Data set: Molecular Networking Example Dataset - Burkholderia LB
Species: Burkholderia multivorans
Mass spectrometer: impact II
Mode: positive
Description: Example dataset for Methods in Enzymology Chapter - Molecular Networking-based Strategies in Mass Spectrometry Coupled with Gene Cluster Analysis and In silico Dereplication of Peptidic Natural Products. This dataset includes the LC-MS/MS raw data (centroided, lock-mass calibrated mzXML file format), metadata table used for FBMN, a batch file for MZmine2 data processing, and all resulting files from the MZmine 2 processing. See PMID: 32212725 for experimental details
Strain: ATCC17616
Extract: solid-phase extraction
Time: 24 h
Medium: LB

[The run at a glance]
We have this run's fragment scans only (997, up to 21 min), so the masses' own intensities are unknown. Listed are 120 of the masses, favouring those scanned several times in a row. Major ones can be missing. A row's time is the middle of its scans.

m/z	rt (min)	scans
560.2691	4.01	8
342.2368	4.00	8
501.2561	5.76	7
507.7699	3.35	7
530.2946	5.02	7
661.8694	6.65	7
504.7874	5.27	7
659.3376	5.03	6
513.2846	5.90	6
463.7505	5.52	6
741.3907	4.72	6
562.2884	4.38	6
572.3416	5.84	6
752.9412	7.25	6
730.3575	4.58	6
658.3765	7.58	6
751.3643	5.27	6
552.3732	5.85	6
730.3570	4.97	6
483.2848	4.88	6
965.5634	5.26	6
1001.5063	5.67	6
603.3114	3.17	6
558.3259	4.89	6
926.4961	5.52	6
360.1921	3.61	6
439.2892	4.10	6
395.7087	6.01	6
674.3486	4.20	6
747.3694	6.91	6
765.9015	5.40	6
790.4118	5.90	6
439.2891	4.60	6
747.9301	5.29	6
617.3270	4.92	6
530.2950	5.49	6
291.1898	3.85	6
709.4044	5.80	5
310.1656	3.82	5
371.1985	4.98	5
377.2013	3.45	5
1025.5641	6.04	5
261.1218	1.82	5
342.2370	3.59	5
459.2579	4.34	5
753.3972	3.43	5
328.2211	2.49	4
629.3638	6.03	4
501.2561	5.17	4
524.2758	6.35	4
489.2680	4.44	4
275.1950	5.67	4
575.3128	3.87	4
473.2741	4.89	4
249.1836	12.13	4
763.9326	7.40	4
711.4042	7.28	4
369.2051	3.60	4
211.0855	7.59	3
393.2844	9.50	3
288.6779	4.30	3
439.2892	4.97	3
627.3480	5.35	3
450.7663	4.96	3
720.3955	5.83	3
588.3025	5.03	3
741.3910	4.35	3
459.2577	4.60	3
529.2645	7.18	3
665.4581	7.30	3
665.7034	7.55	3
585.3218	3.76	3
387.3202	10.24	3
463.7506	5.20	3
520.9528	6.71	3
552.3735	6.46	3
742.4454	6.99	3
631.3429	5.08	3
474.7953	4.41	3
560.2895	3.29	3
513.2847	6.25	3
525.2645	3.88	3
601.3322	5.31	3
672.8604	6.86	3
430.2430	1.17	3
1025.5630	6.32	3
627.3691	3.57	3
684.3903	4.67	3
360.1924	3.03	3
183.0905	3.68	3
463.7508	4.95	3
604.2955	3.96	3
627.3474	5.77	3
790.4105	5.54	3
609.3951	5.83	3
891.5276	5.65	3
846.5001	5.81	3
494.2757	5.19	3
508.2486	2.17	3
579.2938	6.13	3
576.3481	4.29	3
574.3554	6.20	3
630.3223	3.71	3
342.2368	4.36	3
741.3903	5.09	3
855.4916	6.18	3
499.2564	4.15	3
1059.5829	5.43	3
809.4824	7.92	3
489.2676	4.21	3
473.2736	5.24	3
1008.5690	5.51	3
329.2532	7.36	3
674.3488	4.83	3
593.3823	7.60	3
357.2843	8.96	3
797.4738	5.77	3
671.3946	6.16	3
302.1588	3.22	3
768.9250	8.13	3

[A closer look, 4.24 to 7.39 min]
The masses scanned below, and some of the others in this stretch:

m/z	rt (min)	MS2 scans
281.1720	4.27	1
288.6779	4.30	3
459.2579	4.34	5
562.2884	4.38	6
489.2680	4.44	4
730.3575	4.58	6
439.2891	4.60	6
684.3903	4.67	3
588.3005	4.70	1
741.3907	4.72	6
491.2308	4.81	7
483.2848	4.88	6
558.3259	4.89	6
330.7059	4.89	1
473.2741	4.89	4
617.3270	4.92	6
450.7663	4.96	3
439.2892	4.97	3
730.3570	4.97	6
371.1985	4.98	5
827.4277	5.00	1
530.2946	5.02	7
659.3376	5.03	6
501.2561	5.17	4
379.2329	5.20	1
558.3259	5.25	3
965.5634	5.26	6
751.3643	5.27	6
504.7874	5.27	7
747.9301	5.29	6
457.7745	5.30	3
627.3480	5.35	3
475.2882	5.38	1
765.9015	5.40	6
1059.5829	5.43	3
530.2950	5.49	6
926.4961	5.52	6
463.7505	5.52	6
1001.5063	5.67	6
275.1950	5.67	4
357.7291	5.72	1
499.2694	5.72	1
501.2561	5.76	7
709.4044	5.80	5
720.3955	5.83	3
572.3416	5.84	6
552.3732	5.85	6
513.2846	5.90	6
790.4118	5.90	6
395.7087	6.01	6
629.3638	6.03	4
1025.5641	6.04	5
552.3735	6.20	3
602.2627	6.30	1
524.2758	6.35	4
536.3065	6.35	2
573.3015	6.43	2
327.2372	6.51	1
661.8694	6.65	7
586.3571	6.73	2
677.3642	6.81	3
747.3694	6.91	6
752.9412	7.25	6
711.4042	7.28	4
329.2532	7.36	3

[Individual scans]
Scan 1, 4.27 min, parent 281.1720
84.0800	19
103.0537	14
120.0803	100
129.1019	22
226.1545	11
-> Low-mass fragments fit 129.1019 C6H13N2O+, 120.0803 C8H10N+, 84.0800 C5H10N+. Tentative formulas, best first: C10H26N4O3P+, score 0.38. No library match.

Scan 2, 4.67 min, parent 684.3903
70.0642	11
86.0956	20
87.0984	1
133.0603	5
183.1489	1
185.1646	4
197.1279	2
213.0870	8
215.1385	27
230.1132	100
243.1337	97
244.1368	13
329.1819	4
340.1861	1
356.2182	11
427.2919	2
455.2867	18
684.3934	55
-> Low-mass fragments fit 86.0956 C5H12N+, 70.0642 C4H8N+. Formula: undetermined. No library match.

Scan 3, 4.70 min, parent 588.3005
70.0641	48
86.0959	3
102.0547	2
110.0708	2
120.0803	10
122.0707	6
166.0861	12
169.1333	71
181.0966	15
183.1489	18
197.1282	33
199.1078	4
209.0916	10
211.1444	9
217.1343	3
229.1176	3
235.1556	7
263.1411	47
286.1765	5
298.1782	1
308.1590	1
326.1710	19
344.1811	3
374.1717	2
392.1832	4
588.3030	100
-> Tentatively CC(C)C(NC(=O)C1CCCN1)C(=O)NC(CCC(=O)O)C(=O)N1CCCC1C(=O)NC(Cc1ccccc1)C(=O)O or a related isomer (C29H41N5O8, [M+H]+).
Peak formulas, by exact mass:
  70.0641 C4H8N+
  86.0959 C5H12N+
  120.0803 C8H10N+
  122.0707 C6H8N3+
  166.0861 C9H12NO2+
  169.1333 C9H17N2O+
  181.0966 C9H13N2O2+
  197.1282 C10H17N2O2+
  209.0916 C10H13N2O3+
  235.1556 C14H21NO2+•
  263.1411 C19H19O+
  392.1832 C24H26NO4+
  588.3030 C29H42N5O8+ (precursor)

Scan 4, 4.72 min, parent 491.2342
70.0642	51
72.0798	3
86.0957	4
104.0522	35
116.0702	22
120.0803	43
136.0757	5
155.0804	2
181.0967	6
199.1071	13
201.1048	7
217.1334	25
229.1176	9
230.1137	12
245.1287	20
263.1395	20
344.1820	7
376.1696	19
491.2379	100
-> Low-mass fragments fit 120.0803 C8H10N+, 116.0702 C5H10NO2+, 86.0957 C5H12N+, 70.0642 C4H8N+. Formula: undetermined. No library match.

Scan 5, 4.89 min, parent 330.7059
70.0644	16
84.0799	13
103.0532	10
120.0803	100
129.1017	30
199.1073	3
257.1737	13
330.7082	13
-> Low-mass fragments fit 129.1017 C6H13N2O+, 120.0803 C8H10N+, 103.0532 C8H7+, 84.0799 C5H10N+, 70.0644 C4H8N+. Formula: undetermined. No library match.

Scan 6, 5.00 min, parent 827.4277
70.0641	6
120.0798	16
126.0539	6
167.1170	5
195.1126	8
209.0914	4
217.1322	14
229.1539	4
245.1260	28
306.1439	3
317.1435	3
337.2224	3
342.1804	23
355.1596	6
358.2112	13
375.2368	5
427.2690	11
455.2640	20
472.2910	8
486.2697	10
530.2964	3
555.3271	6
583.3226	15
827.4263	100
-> Low-mass fragments fit 167.1170 C9H15N2O+, 120.0798 C8H10N+. Formula: undetermined. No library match.

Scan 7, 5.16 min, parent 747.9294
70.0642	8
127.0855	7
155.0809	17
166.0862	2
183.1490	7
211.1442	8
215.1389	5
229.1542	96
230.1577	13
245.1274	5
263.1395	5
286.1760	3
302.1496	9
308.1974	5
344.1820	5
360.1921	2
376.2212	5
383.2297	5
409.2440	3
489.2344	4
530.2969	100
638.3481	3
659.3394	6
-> Low-mass fragments fit 155.0809 C7H11N2O2+, 70.0642 C4H8N+. Formula: undetermined. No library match.

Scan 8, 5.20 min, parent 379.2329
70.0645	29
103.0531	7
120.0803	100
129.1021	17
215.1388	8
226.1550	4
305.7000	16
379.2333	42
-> Ion C19H31N4O4+, likely [M+H]+ of C19H30N4O4; structure open.
Ranked candidates for C19H30N4O4 [M+H]+:
  CC(C)C(NC(=O)C(CCCN)NC(=O)C(N)Cc1ccccc1)C(=O)O (in silico) 0.13
  none of these 0.87
Peak formulas, by exact mass:
  70.0645 C4H8N+
  103.0531 C8H7+
  120.0803 C8H10N+
  129.1021 C6H13N2O+
  215.1388 C10H19N2O3+
  379.2333 C19H31N4O4+ (precursor)

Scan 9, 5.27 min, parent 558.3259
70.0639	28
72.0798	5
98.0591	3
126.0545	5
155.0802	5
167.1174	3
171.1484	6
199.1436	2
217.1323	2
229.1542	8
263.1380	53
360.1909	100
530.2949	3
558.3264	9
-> [M+H]+ of C29H43N5O6; probably CC(C)C(N)C(=O)NC(C(=O)N1CCCC1C(=O)N1CCCC1C(=O)NC(Cc1ccccc1)C(=O)O)C(C)C or a near isomer.
Peak formulas, by exact mass:
  70.0639 C4H8N+
  72.0798 C4H10N+
  126.0545 C6H8NO2+
  155.0802 C7H11N2O2+
  171.1484 C9H19N2O+
  229.1542 C11H21N2O3+
  263.1380 C14H19N2O3+
  360.1909 C19H26N3O4+
  558.3264 C29H44N5O6+ (precursor)

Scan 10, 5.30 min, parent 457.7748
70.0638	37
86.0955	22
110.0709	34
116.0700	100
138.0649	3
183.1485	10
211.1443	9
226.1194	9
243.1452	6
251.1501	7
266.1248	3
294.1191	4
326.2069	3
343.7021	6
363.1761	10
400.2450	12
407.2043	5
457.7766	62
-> Low-mass fragments fit 116.0700 C5H10NO2+, 110.0709 C5H8N3+, 86.0955 C5H12N+. Formula: undetermined. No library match.

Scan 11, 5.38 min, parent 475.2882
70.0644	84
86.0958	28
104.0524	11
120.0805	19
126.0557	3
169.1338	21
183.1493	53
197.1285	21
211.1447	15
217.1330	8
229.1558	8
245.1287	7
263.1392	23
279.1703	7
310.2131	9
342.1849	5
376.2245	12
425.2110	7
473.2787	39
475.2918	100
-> Low-mass fragments fit 120.0805 C8H10N+, 86.0958 C5H12N+, 70.0644 C4H8N+. Formula: undetermined. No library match.

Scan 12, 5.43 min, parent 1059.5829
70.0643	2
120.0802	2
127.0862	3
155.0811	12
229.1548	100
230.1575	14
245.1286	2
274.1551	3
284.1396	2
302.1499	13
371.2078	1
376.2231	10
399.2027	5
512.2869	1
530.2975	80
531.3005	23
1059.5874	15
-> The ion is C54H79N10O12+.

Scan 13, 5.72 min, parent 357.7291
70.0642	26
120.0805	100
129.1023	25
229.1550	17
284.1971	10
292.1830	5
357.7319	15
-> Low-mass fragments fit 120.0805 C8H10N+, 70.0642 C4H8N+. Formula: undetermined. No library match.

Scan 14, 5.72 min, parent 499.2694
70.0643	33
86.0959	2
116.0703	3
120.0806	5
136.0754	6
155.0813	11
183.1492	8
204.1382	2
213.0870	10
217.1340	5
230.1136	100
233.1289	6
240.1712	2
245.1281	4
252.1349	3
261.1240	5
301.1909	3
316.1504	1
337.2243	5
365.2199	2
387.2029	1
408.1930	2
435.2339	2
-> Low-mass fragments fit 155.0813 C7H11N2O2+, 136.0754 C8H10NO+, 120.0806 C8H10N+, 70.0643 C4H8N+. Formula: undetermined. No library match.

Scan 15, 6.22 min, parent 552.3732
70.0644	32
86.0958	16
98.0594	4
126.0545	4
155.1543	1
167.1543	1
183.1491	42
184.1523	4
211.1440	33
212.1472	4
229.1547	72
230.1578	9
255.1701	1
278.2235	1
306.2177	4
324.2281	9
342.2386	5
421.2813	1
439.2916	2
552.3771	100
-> Low-mass fragments fit 126.0545 C6H8NO2+, 98.0594 C5H8NO+, 86.0958 C5H12N+, 70.0644 C4H8N+. Formula: undetermined. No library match.

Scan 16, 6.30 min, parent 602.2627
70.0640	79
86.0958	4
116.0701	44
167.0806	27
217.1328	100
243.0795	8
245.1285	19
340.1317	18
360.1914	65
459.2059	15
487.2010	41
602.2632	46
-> Ion C29H40N5O7S+, likely [M+H]+ of C29H39N5O7S; structure open.
Ranked candidates for C29H39N5O7S [M+H]+:
  CSCCC(NC(=O)C1CCC(=O)N1)C(=O)N1CCCC1C(=O)NC(Cc1ccccc1)C(=O)N1CCCC1C(=O)O (in silico) 0.17
  none of these 0.83
Peak formulas, by exact mass:
  70.0640 C4H8N+
  116.0701 C5H10NO2+
  167.0806 C8H11N2O2+
  217.1328 C13H17N2O+
  340.1317 C15H22N3O4S+
  602.2632 C29H40N5O7S+ (precursor)

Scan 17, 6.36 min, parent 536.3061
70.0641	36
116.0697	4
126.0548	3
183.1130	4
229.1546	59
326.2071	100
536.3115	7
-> Ion C26H42N5O7+, likely [M+H]+ of C26H41N5O7; structure open. Likely class: Polypeptides.
Ranked candidates for C26H41N5O7 [M+H]+:
  CC(C)CC(NC(=O)C1CCCN1C(=O)C1CCCN1C(=O)C(NC(=O)C1CCC(=O)N1)C(C)C)C(=O)O (in silico) 0.08
  CCC(C)C(NC(=O)C1CCCN1C(=O)C1CCCN1C(=O)C(NC(=O)C1CCC(=O)N1)C(C)C)C(=O)O (in silico) 0.05
  none of these 0.87
Peak formulas, by exact mass:
  70.0641 C4H8N+
  116.0697 C5H10NO2+
  326.2071 C18H30O5+•
  536.3115 C26H42N5O7+ (precursor)

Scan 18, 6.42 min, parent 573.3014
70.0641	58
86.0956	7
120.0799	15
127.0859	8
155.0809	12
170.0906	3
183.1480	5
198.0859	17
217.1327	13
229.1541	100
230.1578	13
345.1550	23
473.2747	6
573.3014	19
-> Ion C28H41N6O7+, likely [M+H]+ of C28H40N6O7; structure open.
Peak formulas, by exact mass:
  70.0641 C4H8N+
  86.0956 C5H12N+
  120.0799 C8H10N+
  127.0859 C6H11N2O+
  155.0809 C7H11N2O2+
  198.0859 C8H12N3O3+
  217.1327 C13H17N2O+
  229.1541 C11H21N2O3+
  573.3014 C28H41N6O7+ (precursor)

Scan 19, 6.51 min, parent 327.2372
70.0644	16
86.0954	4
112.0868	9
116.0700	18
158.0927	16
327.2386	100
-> Ion C16H31N4O3+, likely [M+H]+ of C16H30N4O3; structure open. Likely class: Carboxylic acids and derivatives.
Peak formulas, by exact mass:
  70.0644 C4H8N+
  86.0954 C5H12N+
  112.0868 C5H10N3+
  116.0700 C5H10NO2+
  327.2386 C16H31N4O3+ (precursor)

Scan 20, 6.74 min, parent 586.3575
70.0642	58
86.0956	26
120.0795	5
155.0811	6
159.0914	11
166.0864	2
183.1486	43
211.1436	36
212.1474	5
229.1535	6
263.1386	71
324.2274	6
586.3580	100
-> Ion C31H48N5O6+, likely [M+H]+ of C31H47N5O6; structure open.
Ranked candidates for C31H47N5O6 [M+H]+:
  CC(C)CC(N)C(=O)N1CCCC1C(=O)NC(CC(C)C)C(=O)N1CCCC1C(=O)NC(Cc1ccccc1)C(=O)O 0.27
  CCC(C)C(NC(=O)C1CCCN1C(=O)C(N)CC(C)C)C(=O)N1CCCC1C(=O)NC(Cc1ccccc1)C(=O)O (in silico) 0.06
  CCC(C)C(N)C(=O)N1CCCC1C(=O)NC(CC(C)C)C(=O)N1CCCC1C(=O)NC(Cc1ccccc1)C(=O)O (in silico) 0.03
  none of these 0.64
Peak formulas, by exact mass:
  70.0642 C4H8N+
  86.0956 C5H12N+
  120.0795 C8H10N+
  155.0811 C7H11N2O2+
  159.0914 C10H11N2+
  211.1436 C11H19N2O2+
  229.1535 C11H21N2O3+
  263.1386 C14H19N2O3+
  324.2274 C17H30N3O3+
  586.3580 C31H48N5O6+ (precursor)

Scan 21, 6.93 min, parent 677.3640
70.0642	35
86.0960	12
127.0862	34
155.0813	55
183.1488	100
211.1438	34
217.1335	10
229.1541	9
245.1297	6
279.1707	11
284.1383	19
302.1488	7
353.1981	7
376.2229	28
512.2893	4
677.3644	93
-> Ion C36H49N6O7+, likely [M+H]+ of C36H48N6O7; structure open. Likely class: Polypeptides.
Ranked candidates for C36H48N6O7 [M+H]+:
  CC(C)CC(NC(=O)C1CCCN1C(=O)C(Cc1ccccc1)NC(=O)C1CCCN1C(=O)CN)C(=O)NC(Cc1ccccc1)C(=O)O (in silico) 0.11
  CCC(C)C(NC(=O)C1CCCN1C(=O)C(Cc1ccccc1)NC(=O)C1CCCN1C(=O)CN)C(=O)NC(Cc1ccccc1)C(=O)O (in silico) 0.05
  none of these 0.84
Peak formulas, by exact mass:
  70.0642 C4H8N+
  86.0960 C5H12N+
  127.0862 C6H11N2O+
  155.0813 C7H11N2O2+
  211.1438 C11H19N2O2+
  229.1541 C11H21N2O3+
  279.1707 C18H21N3+•
  284.1383 C16H18N3O2+
  302.1488 C16H20N3O3+
  353.1981 C25H25N2+
  512.2893 C32H38N3O3+
  677.3644 C36H49N6O7+ (precursor)

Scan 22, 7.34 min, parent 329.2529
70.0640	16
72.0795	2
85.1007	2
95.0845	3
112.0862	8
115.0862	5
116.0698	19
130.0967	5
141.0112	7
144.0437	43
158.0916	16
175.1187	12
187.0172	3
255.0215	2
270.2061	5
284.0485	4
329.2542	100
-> Ion C16H33N4O3+, likely [M+H]+ of C16H32N4O3; structure open.
Ranked candidates for C16H32N4O3 [M+H]+:
  C10:0 N-Acyl Arginine, CCCCCCCCCC(=O)NC(CCCNC(=N)N)C(=O)O (in silico) 0.13
  none of these 0.87
Peak formulas, by exact mass:
  70.0640 C4H8N+
  72.0795 C4H10N+
  85.1007 C6H13+
  95.0845 C7H11+
  112.0862 C5H10N3+
  115.0862 C5H11N2O+
  116.0698 C5H10NO2+
  130.0967 C5H12N3O+
  144.0437 C9H6NO+
  158.0916 C6H12N3O2+
  175.1187 C6H15N4O2+
  329.2542 C16H33N4O3+ (precursor)

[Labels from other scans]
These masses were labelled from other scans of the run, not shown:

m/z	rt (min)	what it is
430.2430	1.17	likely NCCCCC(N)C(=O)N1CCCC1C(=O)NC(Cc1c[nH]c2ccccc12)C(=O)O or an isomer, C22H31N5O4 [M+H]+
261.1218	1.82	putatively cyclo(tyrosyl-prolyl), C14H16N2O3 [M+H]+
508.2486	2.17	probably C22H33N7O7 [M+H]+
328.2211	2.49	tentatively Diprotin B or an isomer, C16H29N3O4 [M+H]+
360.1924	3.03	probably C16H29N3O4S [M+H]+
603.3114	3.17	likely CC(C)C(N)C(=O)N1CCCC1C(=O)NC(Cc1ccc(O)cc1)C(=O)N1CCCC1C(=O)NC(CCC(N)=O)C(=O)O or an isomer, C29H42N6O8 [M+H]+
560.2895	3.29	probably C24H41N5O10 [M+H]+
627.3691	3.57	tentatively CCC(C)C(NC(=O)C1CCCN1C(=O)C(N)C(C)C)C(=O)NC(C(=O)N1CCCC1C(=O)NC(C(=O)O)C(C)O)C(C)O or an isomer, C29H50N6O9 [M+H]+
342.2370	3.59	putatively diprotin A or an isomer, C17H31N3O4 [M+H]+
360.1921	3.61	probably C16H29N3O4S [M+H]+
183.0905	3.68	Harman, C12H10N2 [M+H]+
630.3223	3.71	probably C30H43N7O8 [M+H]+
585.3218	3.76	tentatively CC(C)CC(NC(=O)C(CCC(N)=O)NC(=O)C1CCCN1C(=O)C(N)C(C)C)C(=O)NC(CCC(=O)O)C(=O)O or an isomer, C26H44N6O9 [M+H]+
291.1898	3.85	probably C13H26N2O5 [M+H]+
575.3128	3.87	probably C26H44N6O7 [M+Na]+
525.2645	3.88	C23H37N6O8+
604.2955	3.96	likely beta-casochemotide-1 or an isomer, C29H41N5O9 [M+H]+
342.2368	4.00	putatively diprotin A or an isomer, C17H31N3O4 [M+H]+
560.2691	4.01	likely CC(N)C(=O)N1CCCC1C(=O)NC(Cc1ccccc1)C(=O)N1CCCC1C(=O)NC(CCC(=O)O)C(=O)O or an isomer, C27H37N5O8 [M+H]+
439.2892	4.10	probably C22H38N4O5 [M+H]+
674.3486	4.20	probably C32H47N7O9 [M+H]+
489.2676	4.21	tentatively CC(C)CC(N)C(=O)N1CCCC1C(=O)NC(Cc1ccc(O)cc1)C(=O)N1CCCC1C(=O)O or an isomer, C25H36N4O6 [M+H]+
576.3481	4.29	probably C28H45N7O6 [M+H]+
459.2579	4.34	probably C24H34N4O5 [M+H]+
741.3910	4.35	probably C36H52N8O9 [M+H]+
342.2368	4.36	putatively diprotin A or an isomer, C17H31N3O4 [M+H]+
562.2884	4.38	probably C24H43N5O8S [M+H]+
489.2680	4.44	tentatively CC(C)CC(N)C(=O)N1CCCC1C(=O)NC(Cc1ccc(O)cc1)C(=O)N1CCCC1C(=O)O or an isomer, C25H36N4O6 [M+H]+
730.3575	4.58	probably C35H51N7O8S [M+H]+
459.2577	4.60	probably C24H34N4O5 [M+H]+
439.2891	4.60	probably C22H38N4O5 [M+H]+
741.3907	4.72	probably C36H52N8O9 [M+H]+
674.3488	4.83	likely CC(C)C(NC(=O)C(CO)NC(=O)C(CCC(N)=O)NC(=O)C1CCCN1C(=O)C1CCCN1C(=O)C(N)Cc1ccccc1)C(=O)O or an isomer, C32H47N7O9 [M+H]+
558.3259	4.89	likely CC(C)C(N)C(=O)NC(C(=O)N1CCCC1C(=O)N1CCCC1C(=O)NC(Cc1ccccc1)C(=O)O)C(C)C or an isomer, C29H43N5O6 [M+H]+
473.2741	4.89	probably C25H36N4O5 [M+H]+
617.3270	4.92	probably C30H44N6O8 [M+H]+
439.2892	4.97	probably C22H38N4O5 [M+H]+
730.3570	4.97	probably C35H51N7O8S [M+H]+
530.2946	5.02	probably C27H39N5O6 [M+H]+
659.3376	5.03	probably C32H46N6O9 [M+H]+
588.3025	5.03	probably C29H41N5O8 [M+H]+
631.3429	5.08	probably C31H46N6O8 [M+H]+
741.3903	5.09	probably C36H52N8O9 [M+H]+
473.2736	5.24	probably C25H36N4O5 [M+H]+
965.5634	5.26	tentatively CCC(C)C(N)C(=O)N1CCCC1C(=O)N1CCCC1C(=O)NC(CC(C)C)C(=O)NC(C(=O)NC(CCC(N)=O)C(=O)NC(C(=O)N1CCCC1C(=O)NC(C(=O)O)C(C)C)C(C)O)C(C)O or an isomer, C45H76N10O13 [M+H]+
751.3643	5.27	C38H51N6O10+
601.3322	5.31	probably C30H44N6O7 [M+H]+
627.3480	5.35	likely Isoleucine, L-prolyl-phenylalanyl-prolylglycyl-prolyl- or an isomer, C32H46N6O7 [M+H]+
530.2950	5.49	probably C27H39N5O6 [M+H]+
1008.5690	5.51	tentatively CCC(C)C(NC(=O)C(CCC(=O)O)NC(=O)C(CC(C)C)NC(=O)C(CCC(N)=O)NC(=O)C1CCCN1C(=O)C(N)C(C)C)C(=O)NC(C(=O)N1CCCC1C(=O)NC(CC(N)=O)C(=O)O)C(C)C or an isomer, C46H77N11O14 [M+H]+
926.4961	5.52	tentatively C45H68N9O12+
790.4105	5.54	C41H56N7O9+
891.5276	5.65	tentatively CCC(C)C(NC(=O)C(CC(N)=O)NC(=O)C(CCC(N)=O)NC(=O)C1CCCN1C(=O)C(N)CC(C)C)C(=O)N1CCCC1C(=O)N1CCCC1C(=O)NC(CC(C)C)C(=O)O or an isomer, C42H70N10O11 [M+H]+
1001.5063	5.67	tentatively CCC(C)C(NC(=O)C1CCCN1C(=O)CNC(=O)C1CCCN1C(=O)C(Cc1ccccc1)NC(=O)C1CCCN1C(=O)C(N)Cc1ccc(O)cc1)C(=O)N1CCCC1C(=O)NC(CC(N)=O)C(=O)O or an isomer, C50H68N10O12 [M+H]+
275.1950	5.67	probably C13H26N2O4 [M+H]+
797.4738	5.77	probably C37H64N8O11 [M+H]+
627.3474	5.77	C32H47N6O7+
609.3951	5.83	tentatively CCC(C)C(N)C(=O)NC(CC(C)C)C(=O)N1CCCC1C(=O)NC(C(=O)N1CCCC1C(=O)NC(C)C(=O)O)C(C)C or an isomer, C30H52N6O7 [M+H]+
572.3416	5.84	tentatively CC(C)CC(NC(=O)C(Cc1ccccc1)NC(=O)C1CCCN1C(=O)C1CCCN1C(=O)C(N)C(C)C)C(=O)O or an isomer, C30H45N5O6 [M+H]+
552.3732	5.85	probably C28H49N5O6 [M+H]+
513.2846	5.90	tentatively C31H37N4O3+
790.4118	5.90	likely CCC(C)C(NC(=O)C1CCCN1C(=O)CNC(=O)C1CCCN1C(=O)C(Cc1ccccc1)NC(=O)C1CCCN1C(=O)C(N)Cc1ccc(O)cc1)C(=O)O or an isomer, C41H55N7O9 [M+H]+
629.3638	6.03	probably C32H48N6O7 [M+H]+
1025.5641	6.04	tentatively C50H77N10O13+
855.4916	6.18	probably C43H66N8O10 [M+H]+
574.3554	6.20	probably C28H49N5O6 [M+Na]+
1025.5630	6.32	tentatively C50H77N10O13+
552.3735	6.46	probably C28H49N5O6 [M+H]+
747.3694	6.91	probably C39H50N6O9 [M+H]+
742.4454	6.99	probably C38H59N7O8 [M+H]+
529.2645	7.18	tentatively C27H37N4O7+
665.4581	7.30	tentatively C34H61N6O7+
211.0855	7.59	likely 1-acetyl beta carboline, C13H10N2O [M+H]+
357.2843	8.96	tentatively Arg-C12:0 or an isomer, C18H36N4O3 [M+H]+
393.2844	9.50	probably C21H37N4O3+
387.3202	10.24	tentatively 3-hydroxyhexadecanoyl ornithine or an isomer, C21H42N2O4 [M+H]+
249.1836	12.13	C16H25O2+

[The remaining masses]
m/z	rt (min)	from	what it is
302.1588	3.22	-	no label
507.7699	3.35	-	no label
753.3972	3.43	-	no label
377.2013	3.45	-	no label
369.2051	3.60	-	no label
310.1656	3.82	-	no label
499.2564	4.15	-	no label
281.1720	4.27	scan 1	no label
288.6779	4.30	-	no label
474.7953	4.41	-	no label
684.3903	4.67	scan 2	no label
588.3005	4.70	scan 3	tentatively CC(C)C(NC(=O)C1CCCN1)C(=O)NC(CCC(=O)O)C(=O)N1CCCC1C(=O)NC(Cc1ccccc1)C(=O)O or an isomer, C29H41N5O8 [M+H]+
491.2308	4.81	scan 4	no label
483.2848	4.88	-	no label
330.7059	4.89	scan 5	no label
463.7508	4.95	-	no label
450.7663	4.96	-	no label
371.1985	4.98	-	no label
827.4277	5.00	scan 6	no label
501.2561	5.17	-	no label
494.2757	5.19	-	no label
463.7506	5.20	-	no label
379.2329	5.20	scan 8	probably C19H30N4O4 [M+H]+
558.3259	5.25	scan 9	likely CC(C)C(N)C(=O)NC(C(=O)N1CCCC1C(=O)N1CCCC1C(=O)NC(Cc1ccccc1)C(=O)O)C(C)C or an isomer, C29H43N5O6 [M+H]+
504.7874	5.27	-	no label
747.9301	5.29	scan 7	no label
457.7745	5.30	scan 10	no label
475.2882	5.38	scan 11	no label
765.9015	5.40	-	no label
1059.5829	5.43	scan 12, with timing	probably [2M+H]+ of the molecule that gives 530.2950 (C27H39N5O6)
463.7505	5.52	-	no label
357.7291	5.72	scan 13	no label
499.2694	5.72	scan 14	no label
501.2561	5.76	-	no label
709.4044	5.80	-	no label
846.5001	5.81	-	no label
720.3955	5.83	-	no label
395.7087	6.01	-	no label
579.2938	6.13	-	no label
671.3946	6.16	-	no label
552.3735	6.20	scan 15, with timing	probably [M+H]+ of the molecule that gives 574.3554 (C28H49N5O6)
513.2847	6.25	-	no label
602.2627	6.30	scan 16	probably C29H39N5O7S [M+H]+
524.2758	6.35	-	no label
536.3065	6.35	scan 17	probably C26H41N5O7 [M+H]+
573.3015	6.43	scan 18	probably C28H40N6O7 [M+H]+
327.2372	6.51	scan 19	probably C16H30N4O3 [M+H]+
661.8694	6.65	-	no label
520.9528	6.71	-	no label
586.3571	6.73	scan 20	probably C31H47N5O6 [M+H]+
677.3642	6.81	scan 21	probably C36H48N6O7 [M+H]+
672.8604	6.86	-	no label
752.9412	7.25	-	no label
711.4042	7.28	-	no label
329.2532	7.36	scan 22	probably C16H32N4O3 [M+H]+
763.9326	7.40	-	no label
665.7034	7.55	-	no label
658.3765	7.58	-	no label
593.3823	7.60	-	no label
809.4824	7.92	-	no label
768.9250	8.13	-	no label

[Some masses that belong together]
- At 5.49 min, 2 masses probably come from one molecule, C27H39N5O6: 530.2950 [M+H]+ and 1059.5829 [2M+H]+.
- At 6.20 min, 2 masses probably come from one molecule, C28H49N5O6: 574.3554 [M+Na]+ and 552.3735 [M+H]+.